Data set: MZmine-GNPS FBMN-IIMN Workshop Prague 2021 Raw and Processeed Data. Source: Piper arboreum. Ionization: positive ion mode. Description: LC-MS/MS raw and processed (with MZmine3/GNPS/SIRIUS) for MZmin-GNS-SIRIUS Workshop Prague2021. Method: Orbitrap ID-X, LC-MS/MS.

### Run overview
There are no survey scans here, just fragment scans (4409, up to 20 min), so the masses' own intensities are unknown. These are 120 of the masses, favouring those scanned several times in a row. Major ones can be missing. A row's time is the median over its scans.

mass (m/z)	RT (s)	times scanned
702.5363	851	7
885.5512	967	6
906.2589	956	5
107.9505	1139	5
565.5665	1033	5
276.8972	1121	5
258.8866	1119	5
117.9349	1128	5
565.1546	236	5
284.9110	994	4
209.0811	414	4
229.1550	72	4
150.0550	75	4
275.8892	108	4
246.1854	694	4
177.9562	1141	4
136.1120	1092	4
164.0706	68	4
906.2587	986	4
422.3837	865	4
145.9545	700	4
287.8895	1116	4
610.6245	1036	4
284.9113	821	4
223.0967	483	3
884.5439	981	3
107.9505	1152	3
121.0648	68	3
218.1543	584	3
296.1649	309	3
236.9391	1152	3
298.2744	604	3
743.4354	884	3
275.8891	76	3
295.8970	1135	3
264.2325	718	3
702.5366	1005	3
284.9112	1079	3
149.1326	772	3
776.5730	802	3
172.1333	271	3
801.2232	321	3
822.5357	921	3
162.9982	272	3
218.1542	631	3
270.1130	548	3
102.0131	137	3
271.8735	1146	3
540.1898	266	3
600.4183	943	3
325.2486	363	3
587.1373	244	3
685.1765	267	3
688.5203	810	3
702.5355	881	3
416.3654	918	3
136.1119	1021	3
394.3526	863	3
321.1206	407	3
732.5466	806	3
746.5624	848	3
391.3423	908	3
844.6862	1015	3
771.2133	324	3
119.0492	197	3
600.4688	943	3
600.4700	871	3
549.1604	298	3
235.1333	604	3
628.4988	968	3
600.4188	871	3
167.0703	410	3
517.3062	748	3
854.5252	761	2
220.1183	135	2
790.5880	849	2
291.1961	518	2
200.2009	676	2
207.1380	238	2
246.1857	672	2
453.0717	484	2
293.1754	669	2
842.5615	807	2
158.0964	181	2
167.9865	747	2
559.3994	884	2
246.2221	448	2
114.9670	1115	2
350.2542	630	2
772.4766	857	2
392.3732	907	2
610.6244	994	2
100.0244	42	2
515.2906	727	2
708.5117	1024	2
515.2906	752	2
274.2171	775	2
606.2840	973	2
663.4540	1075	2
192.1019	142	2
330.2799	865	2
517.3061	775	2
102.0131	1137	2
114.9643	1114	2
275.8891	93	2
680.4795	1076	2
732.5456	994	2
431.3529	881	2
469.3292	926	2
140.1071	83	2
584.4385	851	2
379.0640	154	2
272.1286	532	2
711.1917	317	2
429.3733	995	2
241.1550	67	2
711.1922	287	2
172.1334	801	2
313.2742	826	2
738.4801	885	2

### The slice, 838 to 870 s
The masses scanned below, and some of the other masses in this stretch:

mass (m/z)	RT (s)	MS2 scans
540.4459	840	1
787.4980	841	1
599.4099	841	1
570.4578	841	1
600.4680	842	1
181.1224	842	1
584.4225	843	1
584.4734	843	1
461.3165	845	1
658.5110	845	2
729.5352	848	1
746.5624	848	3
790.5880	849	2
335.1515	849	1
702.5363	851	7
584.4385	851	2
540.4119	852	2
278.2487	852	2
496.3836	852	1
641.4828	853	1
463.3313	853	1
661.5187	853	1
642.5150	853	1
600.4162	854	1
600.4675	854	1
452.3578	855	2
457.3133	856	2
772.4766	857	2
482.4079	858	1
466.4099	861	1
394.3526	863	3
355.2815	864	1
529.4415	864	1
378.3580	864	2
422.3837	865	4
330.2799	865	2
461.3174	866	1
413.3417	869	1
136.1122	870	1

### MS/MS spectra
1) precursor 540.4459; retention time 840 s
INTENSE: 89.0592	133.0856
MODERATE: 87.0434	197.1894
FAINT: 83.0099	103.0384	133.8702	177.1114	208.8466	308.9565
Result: Tentatively CCCCCCCCCCCCCCOCCOCCOCCOCCOCCOCCOCCO or a related isomer (C28H58O8, [M+NH4]+). Likely class: Organooxygen compounds.
Possible structures for C28H58O8 [M+NH4]+ (probability):
  CCCCCCCCCCCCCCOCCOCCOCCOCCOCCOCCOCCO 0.34
  not listed 0.66
Fragment ions:
  87.0434: C4H7O2+
  103.0384: C4H7O3+
  197.1894: C13H25O+

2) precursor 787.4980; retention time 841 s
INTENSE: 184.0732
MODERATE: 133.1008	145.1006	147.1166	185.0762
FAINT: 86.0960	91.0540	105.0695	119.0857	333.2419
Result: Small ions: 147.1166 C11H15+, 145.1006 C11H13+, 133.1008 C10H13+, 119.0857 C9H11+, 105.0695 C8H9+, 91.0540 C7H7+, 86.0960 C5H12N+. No confident formula. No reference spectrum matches.

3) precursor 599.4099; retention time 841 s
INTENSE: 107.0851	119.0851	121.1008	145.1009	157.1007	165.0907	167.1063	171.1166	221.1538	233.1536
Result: Best ion formula, uncertain: C40H55O4+.
Fragment ions:
  107.0851: C8H11+
  119.0851: C9H11+
  121.1008: C9H13+
  145.1009: C11H13+
  157.1007: C12H13+
  165.0907: C10H13O2+
  167.1063: C10H15O2+
  171.1166: C13H15+
  221.1538: C14H21O2+
  233.1536: C15H21O2+

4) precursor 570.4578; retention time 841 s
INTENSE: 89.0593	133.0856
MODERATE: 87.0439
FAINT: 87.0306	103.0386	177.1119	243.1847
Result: Ion C29H64NO9+, likely [M+NH4]+ of C29H60O9; structure open. Likely class: Organooxygen compounds.
Possible structures for C29H60O9 [M+NH4]+ (probability):
  CCCCCCCCCCCC(C)OCCOCCOCCOCCOCCOCCOCCOCCO 0.26
  CCCCCCCCCCCCCOCCOCCOCCOCCOCCOCCOCCOCCO 0.14
  CCCCCCCCCCC(CC)OCCOCCOCCOCCOCCOCCOCCOCCO (in silico) 0.04
  CCCCCCC(CCCCCC)OCCOCCOCCOCCOCCOCCOCCOCCO (in silico) 0.03
  not listed 0.53
Fragment ions:
  87.0439: C4H7O2+
  89.0593: C4H9O2+
  133.0856: C6H13O3+
  177.1119: C8H17O4+

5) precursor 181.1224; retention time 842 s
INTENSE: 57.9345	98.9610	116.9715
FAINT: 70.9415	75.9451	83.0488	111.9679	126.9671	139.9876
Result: Best ion formula, uncertain: C11H17O2+. This spectrum alone may not be enough to confirm it. Some main peaks are unassigned, so the spectrum may be mixed.

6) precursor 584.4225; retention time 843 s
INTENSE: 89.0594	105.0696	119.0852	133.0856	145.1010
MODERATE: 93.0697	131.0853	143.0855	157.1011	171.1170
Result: Small ions: 171.1170 C13H15+, 157.1011 C12H13+, 145.1010 C11H13+, 143.0855 C11H11+, 133.0856 C6H13O3+, 131.0853 C10H11+, 119.0852 C9H11+, 105.0696 C8H9+, 93.0697 C7H9+, 89.0594 C4H9O2+. Often a marker: 133.0856 (polyethylene glycol unit), 89.0594 (polyethylene glycol unit); isomers are possible. No confident formula. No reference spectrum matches.

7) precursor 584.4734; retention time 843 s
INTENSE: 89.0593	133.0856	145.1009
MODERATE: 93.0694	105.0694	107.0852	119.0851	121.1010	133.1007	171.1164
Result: Best ion formula, uncertain: C30H66NO9+. A better scan would help confirm this.
Possible structures for C30H62O9 [M+NH4]+ (probability):
  CCCCCCCCCCCCCCOCCOCCOCCOCCOCCOCCOCCOCCO 0.25
  not listed 0.75
Fragment ions:
  89.0593: C4H9O2+
  93.0694: C7H9+
  105.0694: C8H9+
  107.0852: C8H11+
  119.0851: C9H11+
  121.1010: C9H13+
  133.0856: C6H13O3+
  133.1007: C10H13+
  145.1009: C11H13+
  171.1164: C13H15+

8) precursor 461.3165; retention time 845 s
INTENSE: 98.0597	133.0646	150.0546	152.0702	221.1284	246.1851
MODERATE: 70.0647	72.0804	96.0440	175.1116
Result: Tentative formulas, best first: C30H41N2O2+, score 0.62. If right, neutral C30H40N2O2, [M+H]+. If C30H41N2O2+: assigned ions: 246.1851 C16H24NO+, 221.1284 C12H17N2O2+, 175.1116 C12H15O+, 152.0702 C8H10NO2+, 150.0546 C8H8NO2+, 133.0646 C9H9O+, 98.0597 C5H8NO+, 96.0440 C5H6NO+, 72.0804 C4H10N+, 70.0647 C4H8N+. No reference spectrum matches.

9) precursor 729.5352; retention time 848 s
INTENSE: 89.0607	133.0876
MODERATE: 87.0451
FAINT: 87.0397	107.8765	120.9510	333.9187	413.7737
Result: Best ion formula, uncertain: C37H77O13+. Another ion of the same compound would help confirm this.

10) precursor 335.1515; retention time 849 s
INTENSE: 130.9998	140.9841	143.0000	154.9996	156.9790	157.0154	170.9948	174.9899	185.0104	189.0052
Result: Tentative formulas, best first: C18H24ClN2O2+, score 0.24. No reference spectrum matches.

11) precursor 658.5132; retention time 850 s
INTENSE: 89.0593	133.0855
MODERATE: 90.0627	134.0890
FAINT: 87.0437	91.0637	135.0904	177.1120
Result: Ion C33H72NO11+, likely [M+NH4]+ of C33H68O11; structure open. Likely class: Organooxygen compounds.
Possible structures for C33H68O11 [M+NH4]+ (probability):
  CCCCCCCCCCCC(C)OCCOCCOCCOCCOCCOCCOCCOCCOCCOCCO 0.21
  C13-Alcohol-10-ethoxylate, CCCCCCCCCCCCCOCCOCCOCCOCCOCCOCCOCCOCCOCCOCCO 0.17
  not listed 0.62
Fragment ions:
  87.0437: C4H7O2+
  89.0593: C4H9O2+
  133.0855: C6H13O3+
  177.1120: C8H17O4+

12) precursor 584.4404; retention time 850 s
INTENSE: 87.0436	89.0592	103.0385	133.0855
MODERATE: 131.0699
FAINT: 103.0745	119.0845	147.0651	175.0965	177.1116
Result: Ion C29H62NO10+, likely [M+NH4]+ of C29H58O10; structure open. Likely class: Carboxylic acids and derivatives.
Possible structures for C29H58O10 [M+NH4]+ (probability):
  CCCCCCCCCCCCCOCCOCCOCCOCCOCCOCCOCCOCC(=O)O 0.24
  not listed 0.76
Fragment ions:
  87.0436: C4H7O2+
  89.0592: C4H9O2+
  103.0385: C4H7O3+
  131.0699: C6H11O3+
  133.0855: C6H13O3+
  147.0651: C6H11O4+
  177.1116: C8H17O4+

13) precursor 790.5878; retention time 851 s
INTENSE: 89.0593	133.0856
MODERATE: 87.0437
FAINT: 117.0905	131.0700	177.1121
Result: Best ion formula, uncertain: C39H84NO14+.
Possible structures for C39H80O14 [M+NH4]+ (probability):
  CCCCCCCCCCCCCOCCOCCOCCOCCOCCOCCOCCOCCOCCOCCOCCOCCOCCO 0.47
  not listed 0.53
Fragment ions:
  87.0437: C4H7O2+
  89.0593: C4H9O2+
  133.0856: C6H13O3+
  177.1121: C8H17O4+

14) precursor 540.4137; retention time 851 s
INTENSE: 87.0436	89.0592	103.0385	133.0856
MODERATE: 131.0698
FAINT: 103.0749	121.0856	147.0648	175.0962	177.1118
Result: Ion C27H58NO9+, likely [M+NH4]+ of C27H54O9; structure open. Likely class: Carboxylic acids and derivatives.
Possible structures for C27H54O9 [M+NH4]+ (probability):
  CCCCCCCCCCCCCOCCOCCOCCOCCOCCOCCOCC(=O)O 0.13
  not listed 0.87
Fragment ions:
  87.0436: C4H7O2+
  89.0592: C4H9O2+
  103.0385: C4H7O3+
  103.0749: C5H11O2+
  131.0698: C6H11O3+
  133.0856: C6H13O3+
  147.0648: C6H11O4+
  175.0962: C8H15O4+
  177.1118: C8H17O4+

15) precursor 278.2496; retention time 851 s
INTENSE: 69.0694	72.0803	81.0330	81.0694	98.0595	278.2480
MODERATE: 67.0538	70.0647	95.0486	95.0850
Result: Tentatively the lipid FA 14:2 amide of pyrrolidine (C18H31NO, [M+H]+).
Fragment ions:
  67.0538: C5H7+
  69.0694: C5H9+
  70.0647: C4H8N+
  72.0803: C4H10N+
  81.0330: C5H5O+
  81.0694: C6H9+
  95.0486: C6H7O+
  95.0850: C7H11+
  98.0595: C5H8NO+
  278.2480: C18H32NO+ precursor

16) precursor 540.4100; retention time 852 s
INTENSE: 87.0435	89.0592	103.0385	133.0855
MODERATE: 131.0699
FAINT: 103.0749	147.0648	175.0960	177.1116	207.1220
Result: Ion C27H58NO9+, likely [M+NH4]+ of C27H54O9; structure open. Likely class: Carboxylic acids and derivatives.
Possible structures for C27H54O9 [M+NH4]+ (probability):
  CCCCCCCCCCCCCOCCOCCOCCOCCOCCOCCOCC(=O)O 0.27
  CCCCCCCCCCCCCOC(=O)COCCOCCOCCOCCOCCOCCO (in silico) 0.03
  not listed 0.70
Fragment ions:
  87.0435: C4H7O2+
  89.0592: C4H9O2+
  103.0385: C4H7O3+
  103.0749: C5H11O2+
  131.0699: C6H11O3+
  133.0855: C6H13O3+
  147.0648: C6H11O4+
  175.0960: C8H15O4+
  177.1116: C8H17O4+

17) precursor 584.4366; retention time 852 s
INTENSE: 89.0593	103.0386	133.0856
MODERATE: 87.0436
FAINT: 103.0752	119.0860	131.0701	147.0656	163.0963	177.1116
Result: Ion C29H62NO10+, likely [M+NH4]+ of C29H58O10; structure open. Likely class: Carboxylic acids and derivatives.
Possible structures for C29H58O10 [M+NH4]+ (probability):
  CCCCCCCCCCCCCOCCOCCOCCOCCOCCOCCOCCOCC(=O)O 0.24
  not listed 0.76
Fragment ions:
  87.0436: C4H7O2+
  89.0593: C4H9O2+
  103.0386: C4H7O3+
  103.0752: C5H11O2+
  119.0860: C9H11+
  131.0701: C6H11O3+
  133.0856: C6H13O3+
  147.0656: C6H11O4+
  163.0963: C7H15O4+
  177.1116: C8H17O4+

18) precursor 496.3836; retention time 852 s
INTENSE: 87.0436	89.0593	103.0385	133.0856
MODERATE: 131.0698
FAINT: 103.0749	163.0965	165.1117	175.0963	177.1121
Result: Ion C25H54NO8+, likely [M+NH4]+ of C25H50O8; structure open. Likely class: Carboxylic acids and derivatives.
Possible structures for C25H50O8 [M+NH4]+ (probability):
  CCCCCCCCCCCCCOCCOCCOCCOCCOCCOCC(=O)O 0.07
  CCCCCCCCCCCCCOC(=O)COCCOCCOCCOCCOCCO (in silico) 0.03
  not listed 0.90
Fragment ions:
  87.0436: C4H7O2+
  89.0593: C4H9O2+
  103.0385: C4H7O3+
  103.0749: C5H11O2+
  131.0698: C6H11O3+
  133.0856: C6H13O3+
  163.0965: C7H15O4+
  175.0963: C8H15O4+
  177.1121: C8H17O4+

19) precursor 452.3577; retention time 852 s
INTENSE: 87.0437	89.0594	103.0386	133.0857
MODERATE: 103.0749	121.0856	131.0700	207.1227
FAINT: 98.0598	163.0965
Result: Ion C23H50NO7+, likely [M+NH4]+ of C23H46O7; structure open. Likely class: Carboxylic acids and derivatives.
Fragment ions:
  87.0437: C4H7O2+
  89.0594: C4H9O2+
  103.0386: C4H7O3+
  103.0749: C5H11O2+
  121.0856: C5H13O3+
  131.0700: C6H11O3+
  133.0857: C6H13O3+
  163.0965: C7H15O4+
  207.1227: C9H19O5+

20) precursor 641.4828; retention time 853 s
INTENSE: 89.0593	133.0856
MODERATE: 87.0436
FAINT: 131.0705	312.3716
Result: The ion is C33H69O11+. Likely class: Organooxygen compounds.
Fragment ions:
  87.0436: C4H7O2+
  89.0593: C4H9O2+
  133.0856: C6H13O3+

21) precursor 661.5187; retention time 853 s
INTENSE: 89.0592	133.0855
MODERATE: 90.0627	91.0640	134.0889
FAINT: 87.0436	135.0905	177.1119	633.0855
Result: Small ions: 133.0855 C6H13O3+, 89.0592 C4H9O2+, 87.0436 C4H7O2+. Often a marker: 133.0855 (polyethylene glycol unit), 89.0592 (polyethylene glycol unit); isomers are possible. No confident formula. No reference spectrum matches.

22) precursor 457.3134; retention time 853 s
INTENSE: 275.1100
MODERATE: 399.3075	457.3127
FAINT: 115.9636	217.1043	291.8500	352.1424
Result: Elutes with scan 19, and together they fit one molecule, C23H46O7, as [M+NH4]+ there and [M+Na]+ here. The ion is then C23H46NaO7+.
Possible structures for C23H46O7 [M+Na]+ (probability):
  CCCCCCCCCCCCCOCCOCCOCCOCCOCC(=O)O 0.26
  not listed 0.74
Fragment ions:
  217.1043: C8H18NaO5+
  275.1100: C10H20NaO7+
  457.3127: C23H46NaO7+ precursor

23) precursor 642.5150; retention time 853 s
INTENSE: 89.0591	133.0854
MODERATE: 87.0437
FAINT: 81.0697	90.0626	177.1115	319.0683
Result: Ion C33H72NO10+, likely [M+NH4]+ of C33H68O10; structure open.
Possible structures for C33H68O10 [M+NH4]+ (probability):
  CCCCCCCCCCCCCCCOCCOCCOCCOCCOCCOCCOCCOCCOCCO 0.46
  CCCCCCCCCCCCCC(C)OCCOCCOCCOCCOCCOCCOCCOCCOCCO (in silico) 0.03
  not listed 0.51
Fragment ions:
  87.0437: C4H7O2+
  89.0591: C4H9O2+
  133.0854: C6H13O3+
  177.1115: C8H17O4+

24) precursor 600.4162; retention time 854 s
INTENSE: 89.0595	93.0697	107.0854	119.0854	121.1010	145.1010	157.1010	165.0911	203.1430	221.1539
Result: Best ion formula, uncertain: C40H55O4+. What was isolated is the M+1 isotope of that ion.

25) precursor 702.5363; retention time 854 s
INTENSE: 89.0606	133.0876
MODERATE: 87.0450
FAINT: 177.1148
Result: Best ion formula, uncertain: C35H76NO12+.

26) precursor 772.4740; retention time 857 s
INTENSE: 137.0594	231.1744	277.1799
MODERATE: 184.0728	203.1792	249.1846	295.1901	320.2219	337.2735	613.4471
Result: No confident formula. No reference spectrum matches.

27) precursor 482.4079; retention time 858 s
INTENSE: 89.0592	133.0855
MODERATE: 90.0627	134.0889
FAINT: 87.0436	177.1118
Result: Ion C25H56NO7+, likely [M+NH4]+ of C25H52O7; structure open. Likely class: Organooxygen compounds.
Possible structures for C25H52O7 [M+NH4]+ (probability):
  CCCCCCCCCCCCCOCCOCCOCCOCCOCCOCCO 0.28
  not listed 0.72

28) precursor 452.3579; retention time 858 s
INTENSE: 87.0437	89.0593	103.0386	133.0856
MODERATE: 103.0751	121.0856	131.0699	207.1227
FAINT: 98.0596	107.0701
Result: Ion C23H50NO7+, likely [M+NH4]+ of C23H46O7; structure open.
Possible structures for C23H46O7 [M+NH4]+ (probability):
  C=CCCCCCCCCCOCCOCCOCCOCCOCCOCCO 0.11
  CCCCCCCCCCCCC(=O)OCCOCCOCCOCCOCCO (in silico) 0.05
  not listed 0.84
Fragment ions:
  87.0437: C4H7O2+
  89.0593: C4H9O2+
  103.0386: C4H7O3+
  103.0751: C5H11O2+
  121.0856: C5H13O3+
  131.0699: C6H11O3+
  133.0856: C6H13O3+
  207.1227: C9H19O5+

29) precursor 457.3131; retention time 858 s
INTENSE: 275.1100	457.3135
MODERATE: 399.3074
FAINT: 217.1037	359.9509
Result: Elutes with scan 19, and the two masses fit one molecule, C23H46O7, as [M+NH4]+ there and [M+Na]+ here. That would make the ion C23H46NaO7+.
Possible structures for C23H46O7 [M+Na]+ (probability):
  CCCCCCCCCCCCCOCCOCCOCCOCCOCC(=O)O 0.26
  not listed 0.74
Fragment ions:
  217.1037: C8H18NaO5+
  275.1100: C10H20NaO7+
  457.3135: C23H46NaO7+ precursor

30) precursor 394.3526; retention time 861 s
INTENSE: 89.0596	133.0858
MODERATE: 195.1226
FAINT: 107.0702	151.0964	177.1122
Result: Ion C21H48NO5+, likely [M+NH4]+ of C21H44O5; structure open. Likely class: Organooxygen compounds.
Possible structures for C21H44O5 [M+NH4]+ (probability):
  2-[2-[2-(2-tridecoxyethoxy)ethoxy]ethoxy]ethanol, CCCCCCCCCCCCCOCCOCCOCCOCCO 0.13
  2-[2-[2-(2-tridecan-7-yloxyethoxy)ethoxy]ethoxy]ethanol, CCCCCCC(CCCCCC)OCCOCCOCCOCCO 0.06
  CCCCCCCCCCCC(C)OCCOCCOCCOCCO (in silico) 0.04
  not listed 0.77
Fragment ions:
  151.0964: C6H15O4+
  195.1226: C8H19O5+

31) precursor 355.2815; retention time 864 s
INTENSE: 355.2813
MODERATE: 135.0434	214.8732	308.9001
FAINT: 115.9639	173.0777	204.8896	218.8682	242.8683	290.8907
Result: Best ion formula, uncertain: C19H40NaO4+. Another ion of the same compound would help confirm this.

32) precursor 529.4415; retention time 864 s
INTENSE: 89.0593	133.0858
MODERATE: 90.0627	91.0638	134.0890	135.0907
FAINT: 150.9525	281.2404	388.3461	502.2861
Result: Small ions: 135.0907 C8H11N2+, 133.0858 C6H13O3+, 89.0593 C4H9O2+. Often a marker: 133.0858 (polyethylene glycol unit), 89.0593 (polyethylene glycol unit); isomers are possible. No confident formula. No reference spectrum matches.

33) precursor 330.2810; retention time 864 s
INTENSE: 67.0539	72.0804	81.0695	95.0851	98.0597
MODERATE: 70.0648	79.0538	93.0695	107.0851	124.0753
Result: Tentatively the lipid FA 18:4 amide of pyrrolidine (C22H35NO, [M+H]+).
Fragment ions:
  67.0539: C5H7+
  70.0648: C4H8N+
  72.0804: C4H10N+
  79.0538: C6H7+
  81.0695: C6H9+
  93.0695: C7H9+
  95.0851: C7H11+
  98.0597: C5H8NO+
  107.0851: C8H11+
  124.0753: C7H10NO+

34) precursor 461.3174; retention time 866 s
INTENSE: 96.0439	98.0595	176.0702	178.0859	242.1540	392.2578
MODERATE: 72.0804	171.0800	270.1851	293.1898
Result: Small ions: 98.0595 C5H8NO+, 96.0439 C5H6NO+, 72.0804 C4H10N+. Tentative formulas, best first: C30H41N2O2+, score 0.27. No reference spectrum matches.

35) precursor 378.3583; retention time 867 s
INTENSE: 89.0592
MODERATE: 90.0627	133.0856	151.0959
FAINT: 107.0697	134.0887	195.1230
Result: Ion C21H48NO4+, likely [M+NH4]+ of C21H44O4; structure open. Likely class: Organooxygen compounds.
Possible structures for C21H44O4 [M+NH4]+ (probability):
  2-[2-(2-pentadecoxyethoxy)ethoxy]ethanol, CCCCCCCCCCCCCCCOCCOCCOCCO 0.48
  not listed 0.52
Fragment ions:
  151.0959: C6H15O4+

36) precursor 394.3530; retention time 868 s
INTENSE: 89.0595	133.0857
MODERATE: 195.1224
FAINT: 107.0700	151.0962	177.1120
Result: Ion C21H48NO5+, likely [M+NH4]+ of C21H44O5; structure open. Likely class: Organooxygen compounds.
Possible structures for C21H44O5 [M+NH4]+ (probability):
  2-[2-[2-(2-tridecoxyethoxy)ethoxy]ethoxy]ethanol, CCCCCCCCCCCCCOCCOCCOCCOCCO 0.13
  2-[2-[2-(2-tridecan-7-yloxyethoxy)ethoxy]ethoxy]ethanol, CCCCCCC(CCCCCC)OCCOCCOCCOCCO 0.06
  CCCCCCCCCCCC(C)OCCOCCOCCOCCO (in silico) 0.04
  not listed 0.77
Fragment ions:
  151.0962: C6H15O4+
  195.1224: C8H19O5+

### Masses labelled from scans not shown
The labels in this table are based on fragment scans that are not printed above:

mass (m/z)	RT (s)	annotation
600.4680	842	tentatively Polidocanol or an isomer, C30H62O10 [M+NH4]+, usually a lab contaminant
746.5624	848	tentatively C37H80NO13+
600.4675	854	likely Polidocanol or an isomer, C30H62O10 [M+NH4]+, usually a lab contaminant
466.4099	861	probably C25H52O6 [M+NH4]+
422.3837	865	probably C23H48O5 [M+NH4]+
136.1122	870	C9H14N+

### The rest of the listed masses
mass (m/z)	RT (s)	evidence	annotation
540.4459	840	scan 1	tentatively CCCCCCCCCCCCCCOCCOCCOCCOCCOCCOCCOCCO or an isomer, C28H58O8 [M+NH4]+, usually a lab contaminant
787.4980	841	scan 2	not assigned
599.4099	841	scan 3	tentatively C40H55O4+
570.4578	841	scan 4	probably C29H60O9 [M+NH4]+
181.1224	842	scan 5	tentatively C11H17O2+ (the spectrum may be mixed)
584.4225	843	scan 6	not assigned
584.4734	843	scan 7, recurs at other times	tentatively C30H66NO9+ (perhaps background, or a peak's tail)
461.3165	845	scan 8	not assigned
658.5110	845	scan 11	probably C33H68O11 [M+NH4]+
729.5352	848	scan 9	tentatively C37H77O13+
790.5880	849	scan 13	tentatively C39H84NO14+
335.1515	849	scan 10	not assigned
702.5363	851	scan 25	tentatively C35H76NO12+
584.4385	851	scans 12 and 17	probably C29H58O10 [M+NH4]+
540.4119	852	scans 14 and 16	probably C27H54O9 [M+NH4]+
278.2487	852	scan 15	tentatively FA 14:2 amide of pyrrolidine, C18H31NO [M+H]+
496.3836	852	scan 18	probably C25H50O8 [M+NH4]+
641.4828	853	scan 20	C33H69O11+
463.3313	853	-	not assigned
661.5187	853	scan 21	not assigned
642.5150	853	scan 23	probably C33H68O10 [M+NH4]+
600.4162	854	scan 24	perhaps an isotope peak of C40H55O4+
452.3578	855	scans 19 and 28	probably C23H46O7 [M+NH4]+
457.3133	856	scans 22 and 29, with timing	probably [M+Na]+ of the molecule that gives 452.3578 (C23H46O7)
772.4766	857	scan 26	not assigned
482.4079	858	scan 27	probably C25H52O7 [M+NH4]+
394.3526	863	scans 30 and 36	probably C21H44O5 [M+NH4]+
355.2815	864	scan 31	tentatively C19H40NaO4+
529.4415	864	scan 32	not assigned
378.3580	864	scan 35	probably C21H44O4 [M+NH4]+
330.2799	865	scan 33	tentatively FA 18:4 amide of pyrrolidine, C22H35NO [M+H]+
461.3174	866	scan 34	not assigned
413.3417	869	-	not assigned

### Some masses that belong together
- At 855 s, 2 masses probably come from one molecule, C23H46O7: 452.3578 [M+NH4]+ and 457.3133 [M+Na]+.